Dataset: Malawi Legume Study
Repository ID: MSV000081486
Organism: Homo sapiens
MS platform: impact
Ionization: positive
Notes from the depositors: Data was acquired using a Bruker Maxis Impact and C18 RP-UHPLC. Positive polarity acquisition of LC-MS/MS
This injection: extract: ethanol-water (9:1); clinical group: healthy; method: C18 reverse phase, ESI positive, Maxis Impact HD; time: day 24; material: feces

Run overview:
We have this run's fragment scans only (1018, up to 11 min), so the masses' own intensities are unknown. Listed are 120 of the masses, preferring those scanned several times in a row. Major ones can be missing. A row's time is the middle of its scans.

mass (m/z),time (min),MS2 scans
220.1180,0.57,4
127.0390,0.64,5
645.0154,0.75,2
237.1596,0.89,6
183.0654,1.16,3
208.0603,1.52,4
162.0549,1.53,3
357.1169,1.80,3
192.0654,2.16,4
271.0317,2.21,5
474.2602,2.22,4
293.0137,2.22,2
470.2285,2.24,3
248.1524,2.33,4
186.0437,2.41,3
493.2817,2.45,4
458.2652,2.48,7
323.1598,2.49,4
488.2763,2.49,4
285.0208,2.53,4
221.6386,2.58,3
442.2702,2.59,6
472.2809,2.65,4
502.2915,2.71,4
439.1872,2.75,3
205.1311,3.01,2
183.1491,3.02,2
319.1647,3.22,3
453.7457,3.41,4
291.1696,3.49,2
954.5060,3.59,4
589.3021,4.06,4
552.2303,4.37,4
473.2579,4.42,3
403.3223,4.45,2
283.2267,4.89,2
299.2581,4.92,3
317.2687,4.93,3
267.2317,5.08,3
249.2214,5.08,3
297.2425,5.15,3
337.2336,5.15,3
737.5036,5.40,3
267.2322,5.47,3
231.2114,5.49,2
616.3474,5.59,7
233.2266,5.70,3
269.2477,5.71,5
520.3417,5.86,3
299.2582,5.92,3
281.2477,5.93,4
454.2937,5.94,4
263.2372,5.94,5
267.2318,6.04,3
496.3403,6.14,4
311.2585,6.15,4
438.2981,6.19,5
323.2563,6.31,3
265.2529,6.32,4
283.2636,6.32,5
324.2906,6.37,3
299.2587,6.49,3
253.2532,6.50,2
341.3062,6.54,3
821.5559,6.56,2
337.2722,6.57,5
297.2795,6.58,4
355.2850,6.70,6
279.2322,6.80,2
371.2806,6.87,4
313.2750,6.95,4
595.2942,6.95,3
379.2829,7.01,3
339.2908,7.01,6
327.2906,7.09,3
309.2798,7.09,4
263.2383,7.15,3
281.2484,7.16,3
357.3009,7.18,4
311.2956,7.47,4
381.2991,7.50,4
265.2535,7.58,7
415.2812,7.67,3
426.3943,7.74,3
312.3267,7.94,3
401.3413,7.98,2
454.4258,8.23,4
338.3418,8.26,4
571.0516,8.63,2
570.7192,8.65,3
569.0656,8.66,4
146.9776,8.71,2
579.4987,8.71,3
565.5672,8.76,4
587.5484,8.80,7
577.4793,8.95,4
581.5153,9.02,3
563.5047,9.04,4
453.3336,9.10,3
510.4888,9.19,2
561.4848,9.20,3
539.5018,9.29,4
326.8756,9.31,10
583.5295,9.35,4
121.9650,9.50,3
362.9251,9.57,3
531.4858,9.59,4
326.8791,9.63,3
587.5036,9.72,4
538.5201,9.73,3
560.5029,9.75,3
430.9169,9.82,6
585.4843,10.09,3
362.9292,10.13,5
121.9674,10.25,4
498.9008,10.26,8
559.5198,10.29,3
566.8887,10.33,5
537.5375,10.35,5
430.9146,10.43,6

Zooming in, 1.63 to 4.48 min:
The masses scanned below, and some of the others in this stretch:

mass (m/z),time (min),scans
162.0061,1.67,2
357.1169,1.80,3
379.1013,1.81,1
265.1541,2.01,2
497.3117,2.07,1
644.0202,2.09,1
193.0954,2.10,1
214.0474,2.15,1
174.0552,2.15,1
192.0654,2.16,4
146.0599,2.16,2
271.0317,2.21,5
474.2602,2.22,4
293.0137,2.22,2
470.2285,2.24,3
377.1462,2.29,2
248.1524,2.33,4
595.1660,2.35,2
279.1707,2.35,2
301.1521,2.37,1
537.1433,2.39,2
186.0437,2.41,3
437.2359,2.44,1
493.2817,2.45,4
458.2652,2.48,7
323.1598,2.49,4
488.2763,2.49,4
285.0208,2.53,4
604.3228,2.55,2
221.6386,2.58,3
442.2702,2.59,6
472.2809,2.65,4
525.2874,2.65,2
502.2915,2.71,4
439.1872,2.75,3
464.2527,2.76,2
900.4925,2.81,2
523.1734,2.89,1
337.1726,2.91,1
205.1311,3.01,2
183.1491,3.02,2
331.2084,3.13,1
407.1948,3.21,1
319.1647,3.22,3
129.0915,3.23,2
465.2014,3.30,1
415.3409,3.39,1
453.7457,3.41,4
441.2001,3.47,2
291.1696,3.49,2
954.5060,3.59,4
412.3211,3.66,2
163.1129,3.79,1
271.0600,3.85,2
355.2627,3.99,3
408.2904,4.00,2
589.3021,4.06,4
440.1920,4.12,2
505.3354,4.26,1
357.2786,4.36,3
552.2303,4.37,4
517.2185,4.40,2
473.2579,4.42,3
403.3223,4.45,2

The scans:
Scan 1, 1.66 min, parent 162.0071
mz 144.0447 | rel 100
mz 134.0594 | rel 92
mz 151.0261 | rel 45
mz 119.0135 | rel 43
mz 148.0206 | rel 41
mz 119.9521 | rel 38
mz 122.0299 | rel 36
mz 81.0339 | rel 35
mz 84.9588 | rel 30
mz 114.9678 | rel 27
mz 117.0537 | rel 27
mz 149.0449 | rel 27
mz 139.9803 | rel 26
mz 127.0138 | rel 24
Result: No annotation.

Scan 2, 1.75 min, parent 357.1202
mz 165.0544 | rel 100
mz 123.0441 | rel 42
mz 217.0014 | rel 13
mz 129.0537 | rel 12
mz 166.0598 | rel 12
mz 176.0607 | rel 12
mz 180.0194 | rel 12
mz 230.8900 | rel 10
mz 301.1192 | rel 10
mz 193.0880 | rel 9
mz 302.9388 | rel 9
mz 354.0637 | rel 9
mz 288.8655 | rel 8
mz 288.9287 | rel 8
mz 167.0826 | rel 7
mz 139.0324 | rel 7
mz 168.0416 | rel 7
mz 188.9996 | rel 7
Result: Likely formula C16H20O9 ([M+H]+, ion C16H21O9+). A better scan would help confirm this. (p = 0.71).
Peak formulas, by exact mass:
165.0544: C9H9O3+ (C7H12O6 lost)
129.0537: C6H9O3+
123.0441: C7H7O2+
Candidates for C16H20O9 [M+H]+, with the chance of each:
O=C(CCc1ccc(O)c(O)c1)OC1CC(O)(C(=O)O)CC(O)C1O, p=15%
other, p=85%

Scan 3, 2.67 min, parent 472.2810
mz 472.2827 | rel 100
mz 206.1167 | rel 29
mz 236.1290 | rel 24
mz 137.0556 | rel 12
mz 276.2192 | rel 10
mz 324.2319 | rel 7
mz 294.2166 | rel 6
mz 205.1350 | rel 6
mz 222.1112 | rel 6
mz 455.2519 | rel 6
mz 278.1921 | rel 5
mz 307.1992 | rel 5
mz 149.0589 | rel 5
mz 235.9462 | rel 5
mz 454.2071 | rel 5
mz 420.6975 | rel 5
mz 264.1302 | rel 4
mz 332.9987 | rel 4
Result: Ion formula probably C26H38N3O5+. A better scan would help confirm this. (p = 0.72).
Peak formulas, by exact mass:
472.2827: C26H38N3O5+ (precursor)
455.2519: C26H35N2O5+ (NH3 lost)
324.2319: C22H30NO+ (C4H8N2O4 lost)
294.2166: C16H28N3O2+ (C10H10O3 lost)
276.2192: C17H28N2O+•
236.1290: C13H18NO3+
222.1112: C12H16NO3+
206.1167: C12H16NO2+
149.0589: C9H9O2+
137.0556: C3H9N2O4+

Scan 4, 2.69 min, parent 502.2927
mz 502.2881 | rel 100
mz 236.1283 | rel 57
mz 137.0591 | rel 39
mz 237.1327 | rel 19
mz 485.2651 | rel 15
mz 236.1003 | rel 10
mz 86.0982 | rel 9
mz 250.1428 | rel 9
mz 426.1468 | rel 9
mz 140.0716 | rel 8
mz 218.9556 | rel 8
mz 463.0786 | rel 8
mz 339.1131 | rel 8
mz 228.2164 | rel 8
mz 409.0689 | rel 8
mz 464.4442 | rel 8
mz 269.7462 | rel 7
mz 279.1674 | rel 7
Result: Ion formula probably C27H40N3O6+. A better scan would help confirm this. (p = 0.87).
Peak formulas, by exact mass:
502.2881: C27H40N3O6+ (precursor)
485.2651: C27H37N2O6+ (NH3 lost)
250.1428: C14H20NO3+
236.1283: C13H18NO3+
140.0716: C7H10NO2+
137.0591: C8H9O2+

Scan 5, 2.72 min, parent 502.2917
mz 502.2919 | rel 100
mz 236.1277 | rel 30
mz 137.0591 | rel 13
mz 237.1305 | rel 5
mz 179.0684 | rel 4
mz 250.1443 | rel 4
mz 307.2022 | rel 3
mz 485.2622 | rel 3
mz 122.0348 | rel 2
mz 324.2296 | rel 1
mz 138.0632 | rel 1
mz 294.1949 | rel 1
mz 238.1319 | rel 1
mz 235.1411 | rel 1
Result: Ion formula probably C27H40N3O6+. (p = 0.60).
Peak formulas, by exact mass:
502.2919: C27H40N3O6+ (precursor)
485.2622: C27H37N2O6+ (NH3 lost)
307.2022: C17H27N2O3+ (C10H13NO3 lost)
250.1443: C14H20NO3+
236.1277: C13H18NO3+
179.0684: C8H9N3O2+•
137.0591: C8H9O2+
122.0348: C5H4N3O+
Candidates for C27H39N3O6 [M+H]+, with the chance of each:
COc1cc(CCC(=O)NCCCN(CCCCN)C(=O)CCc2ccc(O)c(OC)c2)ccc1O (in silico), p=9%
COc1cc(CCC(=O)NCCCCNCCCNC(=O)CCc2ccc(O)c(OC)c2)ccc1O (in silico), p=4%
other, p=87%

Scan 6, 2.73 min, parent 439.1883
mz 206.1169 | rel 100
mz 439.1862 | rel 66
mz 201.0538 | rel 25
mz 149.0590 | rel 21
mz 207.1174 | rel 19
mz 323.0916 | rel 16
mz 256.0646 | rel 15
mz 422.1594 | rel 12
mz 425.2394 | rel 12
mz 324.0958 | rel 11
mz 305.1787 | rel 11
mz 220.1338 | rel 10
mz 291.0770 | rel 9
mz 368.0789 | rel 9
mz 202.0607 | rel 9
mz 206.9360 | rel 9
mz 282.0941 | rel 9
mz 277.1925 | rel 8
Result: Ion formula probably C24H27N2O6+. A better scan would help confirm this. (p = 0.72).
Peak formulas, by exact mass:
439.1862: C24H27N2O6+ (precursor)
422.1594: C24H24NO6+ (NH3 lost)
323.0916: C19H15O5+ (C5H12N2O lost)
305.1787: C21H23NO+•
291.0770: C17H11N2O3+ (C7H16O3 lost)
220.1338: C13H18NO2+
206.1169: C12H16NO2+
201.0538: C12H9O3+
149.0590: C9H9O2+

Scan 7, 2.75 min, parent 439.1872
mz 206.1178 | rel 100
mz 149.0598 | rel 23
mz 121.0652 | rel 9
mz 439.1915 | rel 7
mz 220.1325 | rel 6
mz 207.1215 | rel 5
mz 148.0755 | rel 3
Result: Likely formula C24H26N2O6 ([M+H]+, ion C24H27N2O6+). A better scan would help confirm this. (p = 0.70).
Peak formulas, by exact mass:
439.1915: C24H27N2O6+ (precursor)
220.1325: C13H18NO2+
206.1178: C12H16NO2+
149.0598: C9H9O2+
121.0652: C8H9O+

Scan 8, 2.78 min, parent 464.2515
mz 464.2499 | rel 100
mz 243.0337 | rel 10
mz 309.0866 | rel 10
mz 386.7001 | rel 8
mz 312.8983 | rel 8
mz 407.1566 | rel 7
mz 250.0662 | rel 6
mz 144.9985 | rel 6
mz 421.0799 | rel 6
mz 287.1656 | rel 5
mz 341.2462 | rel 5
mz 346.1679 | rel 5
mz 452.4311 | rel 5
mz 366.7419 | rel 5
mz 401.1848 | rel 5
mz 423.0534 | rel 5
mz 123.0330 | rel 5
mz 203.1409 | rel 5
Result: Ion formula C25H35N3NaO4+; adduct and structure open. Another ion of the same compound would help confirm this.

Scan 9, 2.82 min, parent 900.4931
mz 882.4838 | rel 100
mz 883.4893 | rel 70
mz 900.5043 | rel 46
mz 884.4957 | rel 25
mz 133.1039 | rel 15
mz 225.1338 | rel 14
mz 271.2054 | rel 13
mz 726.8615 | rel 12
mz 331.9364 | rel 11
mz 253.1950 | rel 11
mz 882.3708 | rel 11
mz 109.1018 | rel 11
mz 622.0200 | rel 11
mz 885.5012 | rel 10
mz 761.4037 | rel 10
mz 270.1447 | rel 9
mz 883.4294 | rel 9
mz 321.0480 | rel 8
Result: Neutral losses: H2O to 882.4838. Fragments with one fitting formula: 109.1018 C8H13+.

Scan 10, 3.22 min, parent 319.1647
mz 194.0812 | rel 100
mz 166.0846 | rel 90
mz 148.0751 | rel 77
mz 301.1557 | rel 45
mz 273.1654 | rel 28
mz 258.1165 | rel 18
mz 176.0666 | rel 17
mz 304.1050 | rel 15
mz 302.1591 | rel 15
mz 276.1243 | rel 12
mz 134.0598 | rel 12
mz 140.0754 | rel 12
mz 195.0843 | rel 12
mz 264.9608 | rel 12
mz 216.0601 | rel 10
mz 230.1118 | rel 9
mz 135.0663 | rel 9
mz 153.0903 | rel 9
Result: Likely formula C17H22N2O4 ([M+H]+, ion C17H23N2O4+). A better scan would help confirm this. (p = 0.78).
Peak formulas, by exact mass:
301.1557: C17H21N2O3+ (H2O lost)
276.1243: C15H18NO4+ (C2H5N lost)
194.0812: C10H12NO3+ (C7H11NO lost)
153.0903: C9H13O2+ (C8H10N2O2 lost)
148.0751: C9H10NO+ (C8H13NO3 lost)
134.0598: C8H8NO+ (C9H15NO3 lost)
Candidates for C17H22N2O4 [M+H]+, with the chance of each:
CCc1c(Cc2[nH]c(C(=O)O)c(C)c2CC)[nH]c(C(=O)O)c1C, p=10%
other, p=90%

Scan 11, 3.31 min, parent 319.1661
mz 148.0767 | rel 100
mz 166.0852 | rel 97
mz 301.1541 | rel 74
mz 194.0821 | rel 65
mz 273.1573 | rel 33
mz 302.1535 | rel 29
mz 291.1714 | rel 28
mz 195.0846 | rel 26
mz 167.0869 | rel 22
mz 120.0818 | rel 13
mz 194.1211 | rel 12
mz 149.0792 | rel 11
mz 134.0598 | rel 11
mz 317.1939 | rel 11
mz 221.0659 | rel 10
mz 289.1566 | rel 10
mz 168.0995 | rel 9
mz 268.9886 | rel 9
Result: Ion formula C17H23N2O4+; adduct and structure open. A better scan would help confirm this.

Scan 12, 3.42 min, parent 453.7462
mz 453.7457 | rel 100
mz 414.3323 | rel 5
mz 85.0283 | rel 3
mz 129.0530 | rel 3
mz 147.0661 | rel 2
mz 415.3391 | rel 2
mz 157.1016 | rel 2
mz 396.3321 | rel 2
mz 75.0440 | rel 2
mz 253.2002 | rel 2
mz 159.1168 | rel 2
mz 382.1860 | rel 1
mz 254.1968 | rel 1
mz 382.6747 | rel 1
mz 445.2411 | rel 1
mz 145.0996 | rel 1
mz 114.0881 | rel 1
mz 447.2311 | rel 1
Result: Fragments with one fitting formula: 159.1168 C12H15+, 157.1016 C12H13+, 85.0283 C4H5O2+, 75.0440 C3H7O2+.

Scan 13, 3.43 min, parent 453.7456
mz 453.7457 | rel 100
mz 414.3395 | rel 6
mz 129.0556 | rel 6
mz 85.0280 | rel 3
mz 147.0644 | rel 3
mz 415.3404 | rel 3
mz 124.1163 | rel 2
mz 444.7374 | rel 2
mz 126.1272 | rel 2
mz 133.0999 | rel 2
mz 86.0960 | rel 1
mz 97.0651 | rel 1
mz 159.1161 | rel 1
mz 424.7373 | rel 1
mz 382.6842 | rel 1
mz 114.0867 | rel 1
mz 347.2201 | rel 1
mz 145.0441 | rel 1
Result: Fragments with one fitting formula: 159.1161 C12H15+, 126.1272 C8H16N+, 97.0651 C6H9O+, 86.0960 C5H12N+, 85.0280 C4H5O2+.

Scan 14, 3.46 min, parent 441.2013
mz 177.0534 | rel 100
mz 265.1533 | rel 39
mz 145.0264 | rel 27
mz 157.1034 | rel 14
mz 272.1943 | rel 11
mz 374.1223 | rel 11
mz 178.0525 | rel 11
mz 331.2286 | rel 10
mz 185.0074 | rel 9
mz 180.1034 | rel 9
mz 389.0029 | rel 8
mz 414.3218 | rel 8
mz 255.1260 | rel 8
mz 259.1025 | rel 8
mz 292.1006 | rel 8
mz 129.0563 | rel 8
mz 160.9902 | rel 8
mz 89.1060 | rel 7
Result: Ion formula probably C24H29N2O6+.

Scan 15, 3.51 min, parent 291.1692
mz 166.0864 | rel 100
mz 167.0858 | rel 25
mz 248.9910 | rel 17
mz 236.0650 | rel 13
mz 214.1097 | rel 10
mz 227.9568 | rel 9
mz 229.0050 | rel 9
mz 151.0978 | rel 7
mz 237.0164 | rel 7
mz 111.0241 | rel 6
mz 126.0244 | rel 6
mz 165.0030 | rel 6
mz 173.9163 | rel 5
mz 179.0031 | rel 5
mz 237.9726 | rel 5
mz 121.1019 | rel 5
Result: Likely formula C16H22N2O3 ([M+H]+, ion C16H23N2O3+). A better scan would help confirm this. (p = 0.70).
Peak formulas, by exact mass:
167.0858: C13H11+
166.0864: C9H12NO2+ (C7H11NO lost)
121.1019: C9H13+ (C7H10N2O3 lost)

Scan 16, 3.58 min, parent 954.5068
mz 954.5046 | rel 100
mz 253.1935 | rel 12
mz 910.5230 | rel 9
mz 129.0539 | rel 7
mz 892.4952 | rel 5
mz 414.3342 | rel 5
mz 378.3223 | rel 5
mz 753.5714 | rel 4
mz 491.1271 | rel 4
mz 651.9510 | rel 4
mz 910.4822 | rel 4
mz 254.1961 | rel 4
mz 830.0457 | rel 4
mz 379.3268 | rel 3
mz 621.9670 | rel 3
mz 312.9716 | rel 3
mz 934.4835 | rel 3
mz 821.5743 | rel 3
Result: Ion formula C48H76NO18+; adduct and structure open. A better scan would help confirm this.

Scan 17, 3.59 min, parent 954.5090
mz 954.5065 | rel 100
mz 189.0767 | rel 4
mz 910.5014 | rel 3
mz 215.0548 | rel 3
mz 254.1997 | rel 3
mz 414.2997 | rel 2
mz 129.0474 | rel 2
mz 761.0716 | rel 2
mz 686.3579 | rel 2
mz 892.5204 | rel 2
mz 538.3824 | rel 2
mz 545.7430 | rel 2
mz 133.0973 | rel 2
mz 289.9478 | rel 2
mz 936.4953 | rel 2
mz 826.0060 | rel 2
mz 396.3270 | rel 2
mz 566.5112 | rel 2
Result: Ion formula C48H76NO18+; adduct and structure open. A better scan would help confirm this.

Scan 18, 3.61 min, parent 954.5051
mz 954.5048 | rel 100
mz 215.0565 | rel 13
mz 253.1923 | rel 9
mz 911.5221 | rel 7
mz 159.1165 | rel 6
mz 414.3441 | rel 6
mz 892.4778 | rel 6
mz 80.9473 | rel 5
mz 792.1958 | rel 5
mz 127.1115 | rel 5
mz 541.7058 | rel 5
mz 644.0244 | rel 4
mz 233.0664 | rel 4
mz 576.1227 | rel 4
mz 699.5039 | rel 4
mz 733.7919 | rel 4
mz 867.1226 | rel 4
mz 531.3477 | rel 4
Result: Ion formula C48H76NO18+; adduct and structure open. A better scan would help confirm this.

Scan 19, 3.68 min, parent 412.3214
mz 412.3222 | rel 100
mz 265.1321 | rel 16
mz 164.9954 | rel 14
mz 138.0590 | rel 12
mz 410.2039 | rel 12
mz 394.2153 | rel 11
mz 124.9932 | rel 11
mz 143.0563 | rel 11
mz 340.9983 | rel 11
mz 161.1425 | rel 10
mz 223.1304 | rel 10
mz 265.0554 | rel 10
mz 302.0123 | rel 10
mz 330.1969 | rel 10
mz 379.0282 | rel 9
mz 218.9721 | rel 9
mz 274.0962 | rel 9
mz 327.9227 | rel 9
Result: Ion formula probably C27H42NO2+.

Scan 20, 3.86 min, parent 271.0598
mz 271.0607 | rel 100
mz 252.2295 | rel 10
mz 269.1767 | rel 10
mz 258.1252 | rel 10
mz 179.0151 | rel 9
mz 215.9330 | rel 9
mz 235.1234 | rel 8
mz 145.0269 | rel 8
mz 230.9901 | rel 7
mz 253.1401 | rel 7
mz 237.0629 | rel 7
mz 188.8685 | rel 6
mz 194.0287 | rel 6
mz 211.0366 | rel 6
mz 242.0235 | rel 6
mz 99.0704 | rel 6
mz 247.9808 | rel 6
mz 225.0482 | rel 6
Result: Ion formula probably C15H11O5+. A better scan would help confirm this.

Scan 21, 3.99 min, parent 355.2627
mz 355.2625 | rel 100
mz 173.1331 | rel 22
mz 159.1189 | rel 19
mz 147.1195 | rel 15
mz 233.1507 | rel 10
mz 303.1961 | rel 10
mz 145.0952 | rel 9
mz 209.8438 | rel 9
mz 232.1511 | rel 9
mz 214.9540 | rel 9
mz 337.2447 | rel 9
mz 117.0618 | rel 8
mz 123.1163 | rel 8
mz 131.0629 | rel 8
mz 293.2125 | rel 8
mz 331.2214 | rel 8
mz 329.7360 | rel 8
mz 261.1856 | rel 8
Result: Fragments with one fitting formula: 173.1331 C13H17+, 123.1163 C9H15+.

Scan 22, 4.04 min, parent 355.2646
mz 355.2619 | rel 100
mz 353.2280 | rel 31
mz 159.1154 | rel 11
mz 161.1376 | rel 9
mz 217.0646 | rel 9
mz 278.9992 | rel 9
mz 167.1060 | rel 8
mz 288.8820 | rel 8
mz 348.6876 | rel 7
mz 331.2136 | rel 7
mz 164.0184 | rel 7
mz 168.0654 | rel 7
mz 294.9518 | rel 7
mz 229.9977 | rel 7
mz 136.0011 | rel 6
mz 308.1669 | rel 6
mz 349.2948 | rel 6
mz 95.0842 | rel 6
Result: Ion formula C24H35O2+; adduct and structure open. A better scan would help confirm this.

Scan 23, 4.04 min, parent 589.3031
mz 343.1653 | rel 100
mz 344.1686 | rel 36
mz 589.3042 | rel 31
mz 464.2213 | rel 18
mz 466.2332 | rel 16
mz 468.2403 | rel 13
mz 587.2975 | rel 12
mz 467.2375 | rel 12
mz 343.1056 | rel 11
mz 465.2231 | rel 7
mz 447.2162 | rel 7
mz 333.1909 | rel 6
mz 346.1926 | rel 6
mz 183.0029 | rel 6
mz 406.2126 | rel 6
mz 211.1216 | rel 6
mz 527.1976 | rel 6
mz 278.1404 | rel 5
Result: [M+H]+ of C33H40N4O6; best candidate, uncertain: C=CC1=C(C)C(CC2=NC(=Cc3[nH]c(CC4NC(=O)C(C)=C4CC)c(C)c3CCC(=O)O)C(CCC(=O)O)=C2C)NC1=O. (p = 0.50). Class: Tetrapyrroles and derivatives.
Peak formulas, by exact mass:
466.2332: C26H32N3O5+ (C7H9NO lost)
464.2213: C31H30NO3+
447.2162: C28H31O5+ (C5H10N4O lost)
406.2126: C24H28N3O3+ (C9H13NO3 lost)
343.1653: C19H23N2O4+
333.1909: C17H25N4O3+
Candidates for C33H40N4O6 [M+H]+, with the chance of each:
C=CC1=C(C)C(CC2=NC(=Cc3[nH]c(CC4NC(=O)C(C)=C4CC)c(C)c3CCC(=O)O)C(CCC(=O)O)=C2C)NC1=O, p=50%
C=CC1=C(C)C(=O)NC1CC1=NC(=Cc2[nH]c(CC3NC(=O)C(CC)=C3C)c(C)c2CCC(=O)O)C(CCC(=O)O)=C1C, p=6%
other, p=44%

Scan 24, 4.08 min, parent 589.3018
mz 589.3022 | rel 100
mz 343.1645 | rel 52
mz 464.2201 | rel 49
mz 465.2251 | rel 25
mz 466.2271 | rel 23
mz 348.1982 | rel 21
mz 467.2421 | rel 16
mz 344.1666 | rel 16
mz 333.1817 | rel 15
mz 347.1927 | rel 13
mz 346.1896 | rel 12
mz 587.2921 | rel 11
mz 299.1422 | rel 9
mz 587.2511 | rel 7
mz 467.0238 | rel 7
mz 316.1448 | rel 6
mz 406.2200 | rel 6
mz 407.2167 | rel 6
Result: Likely formula C33H40N4O6 ([M+H]+, ion C33H41N4O6+). (p = 0.79). Class: Tetrapyrroles and derivatives.
Peak formulas, by exact mass:
589.3022: C33H41N4O6+ (precursor)
466.2271: C30H30N2O3+•
465.2251: C28H33O6+ (C5H8N4 lost)
407.2167: C21H31N2O6+ (C12H10N2 lost)
347.1927: C14H27N4O6+
346.1896: C22H24N3O+
343.1645: C19H23N2O4+
333.1817: C18H25N2O4+
316.1448: C20H18N3O+
299.1422: C22H19O+
Candidates for C33H40N4O6 [M+H]+, with the chance of each:
C=CC1=C(C)C(CC2=NC(=Cc3[nH]c(CC4NC(=O)C(C)=C4CC)c(C)c3CCC(=O)O)C(CCC(=O)O)=C2C)NC1=O, p=39%
C=CC1=C(C)C(=O)NC1CC1=NC(=Cc2[nH]c(CC3NC(=O)C(CC)=C3C)c(C)c2CCC(=O)O)C(CCC(=O)O)=C1C, p=4%
other, p=57%

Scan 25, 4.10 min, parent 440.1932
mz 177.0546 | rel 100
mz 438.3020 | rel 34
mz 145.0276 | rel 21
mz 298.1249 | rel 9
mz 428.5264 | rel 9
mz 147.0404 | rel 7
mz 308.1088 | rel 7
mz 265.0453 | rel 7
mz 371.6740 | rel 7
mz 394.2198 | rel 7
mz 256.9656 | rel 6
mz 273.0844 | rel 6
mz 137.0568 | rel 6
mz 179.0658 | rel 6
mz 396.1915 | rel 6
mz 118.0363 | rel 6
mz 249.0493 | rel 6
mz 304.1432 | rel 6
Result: Ion formula probably C21H30NO9+. A better scan would help confirm this. (p = 0.77).
Peak formulas, by exact mass:
177.0546: C10H9O3+
145.0276: C9H5O2+

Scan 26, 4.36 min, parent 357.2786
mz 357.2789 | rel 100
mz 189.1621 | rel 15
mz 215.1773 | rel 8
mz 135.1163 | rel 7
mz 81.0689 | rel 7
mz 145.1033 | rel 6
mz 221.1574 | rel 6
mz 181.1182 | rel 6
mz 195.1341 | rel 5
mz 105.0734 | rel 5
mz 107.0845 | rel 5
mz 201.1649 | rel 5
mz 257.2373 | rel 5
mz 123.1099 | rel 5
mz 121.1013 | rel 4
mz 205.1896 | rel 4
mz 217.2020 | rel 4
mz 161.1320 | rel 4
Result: Ion formula C24H37O2+; adduct and structure open.

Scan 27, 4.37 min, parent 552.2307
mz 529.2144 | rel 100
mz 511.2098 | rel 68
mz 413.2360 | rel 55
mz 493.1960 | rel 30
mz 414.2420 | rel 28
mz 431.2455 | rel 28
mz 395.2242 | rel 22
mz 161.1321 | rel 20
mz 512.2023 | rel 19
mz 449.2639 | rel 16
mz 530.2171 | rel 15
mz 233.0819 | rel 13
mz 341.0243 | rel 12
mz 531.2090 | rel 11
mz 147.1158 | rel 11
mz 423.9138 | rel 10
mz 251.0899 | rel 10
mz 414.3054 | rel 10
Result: Fragments with one fitting formula: 161.1321 C12H17+.

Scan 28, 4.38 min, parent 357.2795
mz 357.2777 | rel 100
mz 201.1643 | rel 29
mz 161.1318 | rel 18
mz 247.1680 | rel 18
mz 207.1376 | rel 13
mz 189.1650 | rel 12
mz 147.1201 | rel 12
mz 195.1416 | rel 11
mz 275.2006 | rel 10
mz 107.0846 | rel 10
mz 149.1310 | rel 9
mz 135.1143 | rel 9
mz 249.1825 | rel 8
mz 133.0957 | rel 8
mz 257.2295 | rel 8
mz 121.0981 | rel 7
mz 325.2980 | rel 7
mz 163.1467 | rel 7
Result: Ion formula C24H37O2+; adduct and structure open.

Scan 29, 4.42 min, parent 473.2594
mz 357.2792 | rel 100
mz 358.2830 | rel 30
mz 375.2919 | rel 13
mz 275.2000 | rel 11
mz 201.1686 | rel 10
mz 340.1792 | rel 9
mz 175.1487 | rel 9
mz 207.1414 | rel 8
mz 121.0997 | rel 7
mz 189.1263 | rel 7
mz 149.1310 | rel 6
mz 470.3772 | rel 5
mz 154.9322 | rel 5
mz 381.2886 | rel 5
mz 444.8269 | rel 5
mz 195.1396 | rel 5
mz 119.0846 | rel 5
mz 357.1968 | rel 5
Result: Ion formula probably C24H41O7S+.

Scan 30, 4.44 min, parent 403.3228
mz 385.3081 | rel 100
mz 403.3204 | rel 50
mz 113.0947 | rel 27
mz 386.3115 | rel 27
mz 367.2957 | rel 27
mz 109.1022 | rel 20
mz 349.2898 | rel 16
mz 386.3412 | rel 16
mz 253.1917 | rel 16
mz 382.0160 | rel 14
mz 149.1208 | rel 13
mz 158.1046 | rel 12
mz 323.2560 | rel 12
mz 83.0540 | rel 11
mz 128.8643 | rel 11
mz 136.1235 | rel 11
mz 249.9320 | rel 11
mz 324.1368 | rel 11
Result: Ion formula C26H43O3+; adduct and structure open. A better scan would help confirm this.

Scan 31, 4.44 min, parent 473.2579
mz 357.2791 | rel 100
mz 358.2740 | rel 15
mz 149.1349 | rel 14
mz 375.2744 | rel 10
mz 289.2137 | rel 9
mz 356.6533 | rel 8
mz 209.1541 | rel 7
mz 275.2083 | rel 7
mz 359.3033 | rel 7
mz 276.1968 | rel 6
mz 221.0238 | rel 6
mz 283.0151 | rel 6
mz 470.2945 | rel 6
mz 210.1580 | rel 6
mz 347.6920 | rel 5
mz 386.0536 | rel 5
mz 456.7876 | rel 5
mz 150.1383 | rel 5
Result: Ion formula probably C24H41O7S+.

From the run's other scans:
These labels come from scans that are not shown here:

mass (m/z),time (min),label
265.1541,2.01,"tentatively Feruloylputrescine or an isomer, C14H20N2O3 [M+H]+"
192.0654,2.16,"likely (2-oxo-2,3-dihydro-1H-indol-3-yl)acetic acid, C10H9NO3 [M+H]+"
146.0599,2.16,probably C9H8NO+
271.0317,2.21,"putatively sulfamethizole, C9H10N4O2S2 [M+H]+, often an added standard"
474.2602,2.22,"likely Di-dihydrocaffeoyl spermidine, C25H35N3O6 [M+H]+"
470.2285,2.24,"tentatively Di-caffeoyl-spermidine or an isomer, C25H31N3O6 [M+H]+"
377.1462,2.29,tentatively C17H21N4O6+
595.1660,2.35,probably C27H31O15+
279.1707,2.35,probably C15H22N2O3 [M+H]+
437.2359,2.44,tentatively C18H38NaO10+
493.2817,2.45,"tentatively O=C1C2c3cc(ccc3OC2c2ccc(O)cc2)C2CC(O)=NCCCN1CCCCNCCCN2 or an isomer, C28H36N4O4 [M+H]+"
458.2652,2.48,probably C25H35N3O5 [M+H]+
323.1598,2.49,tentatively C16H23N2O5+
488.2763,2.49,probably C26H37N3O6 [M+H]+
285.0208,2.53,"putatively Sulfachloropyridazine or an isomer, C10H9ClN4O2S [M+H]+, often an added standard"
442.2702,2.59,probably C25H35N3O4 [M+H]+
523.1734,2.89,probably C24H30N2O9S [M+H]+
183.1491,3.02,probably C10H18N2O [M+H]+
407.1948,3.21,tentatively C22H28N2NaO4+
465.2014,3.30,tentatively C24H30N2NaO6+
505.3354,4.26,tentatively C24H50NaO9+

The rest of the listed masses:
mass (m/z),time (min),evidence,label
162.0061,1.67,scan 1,no label
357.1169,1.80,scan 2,probably C16H20O9 [M+H]+
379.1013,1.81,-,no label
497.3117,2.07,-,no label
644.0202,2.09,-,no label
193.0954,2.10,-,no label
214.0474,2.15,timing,"probably [M+Na]+ of the molecule that gives 192.0654 (likely (2-oxo-2,3-dihydro-1H-indol-3-yl)acetic acid)"
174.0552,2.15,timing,"probably [M+H-H2O]+ of the molecule that gives 192.0654 (likely (2-oxo-2,3-dihydro-1H-indol-3-yl)acetic acid)"
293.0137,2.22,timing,"probably [M+Na]+ of the molecule that gives 271.0317 (putatively sulfamethizole), often an added standard"
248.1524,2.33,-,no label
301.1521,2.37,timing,probably [M+Na]+ of the molecule that gives 279.1707 (C15H22N2O3)
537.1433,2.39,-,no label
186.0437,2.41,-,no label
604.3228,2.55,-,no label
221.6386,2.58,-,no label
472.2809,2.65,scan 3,tentatively C26H38N3O5+
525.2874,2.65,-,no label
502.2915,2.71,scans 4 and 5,tentatively C27H40N3O6+
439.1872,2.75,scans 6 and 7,probably C24H26N2O6 [M+H]+
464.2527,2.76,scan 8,probably C25H35N3NaO4+
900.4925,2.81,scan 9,no label
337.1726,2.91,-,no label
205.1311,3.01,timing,probably [M+Na]+ of the molecule that gives 183.1491 (C10H18N2O)
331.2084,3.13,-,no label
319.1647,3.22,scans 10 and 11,probably C17H22N2O4 [M+H]+
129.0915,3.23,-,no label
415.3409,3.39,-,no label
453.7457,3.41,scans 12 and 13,no label
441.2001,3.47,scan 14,tentatively C24H29N2O6+
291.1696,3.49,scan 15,probably C16H22N2O3 [M+H]+
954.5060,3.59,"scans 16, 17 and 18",probably C48H76NO18+
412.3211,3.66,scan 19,tentatively C27H42NO2+
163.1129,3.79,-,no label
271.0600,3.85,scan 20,tentatively C15H11O5+
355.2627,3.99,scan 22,probably C24H35O2+
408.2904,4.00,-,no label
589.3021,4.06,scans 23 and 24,"tentatively C=CC1=C(C)C(CC2=NC(=Cc3[nH]c(CC4NC(=O)C(C)=C4CC)c(C)c3CCC(=O)O)C(CCC(=O)O)=C2C)NC1=O, C33H40N4O6 [M+H]+"
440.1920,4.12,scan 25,tentatively C21H30NO9+
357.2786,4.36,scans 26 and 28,probably C24H37O2+
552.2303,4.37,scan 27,no label
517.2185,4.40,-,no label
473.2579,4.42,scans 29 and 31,tentatively C24H41O7S+
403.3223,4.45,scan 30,probably C26H43O3+

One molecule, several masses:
- At 2.16 min, 3 masses probably come from one molecule, likely (2-oxo-2,3-dihydro-1H-indol-3-yl)acetic acid (C10H9NO3): 192.0654 [M+H]+, 214.0474 [M+Na]+ and 174.0552 [M+H-H2O]+.
- At 2.21 min, 2 masses probably come from one molecule, putatively sulfamethizole (C9H10N4O2S2), often an added standard: 271.0317 [M+H]+ and 293.0137 [M+Na]+.
- At 2.35 min, 2 masses probably come from one molecule, C15H22N2O3: 279.1707 [M+H]+ and 301.1521 [M+Na]+.
- At 3.02 min, 2 masses probably come from one molecule, C10H18N2O: 183.1491 [M+H]+ and 205.1311 [M+Na]+.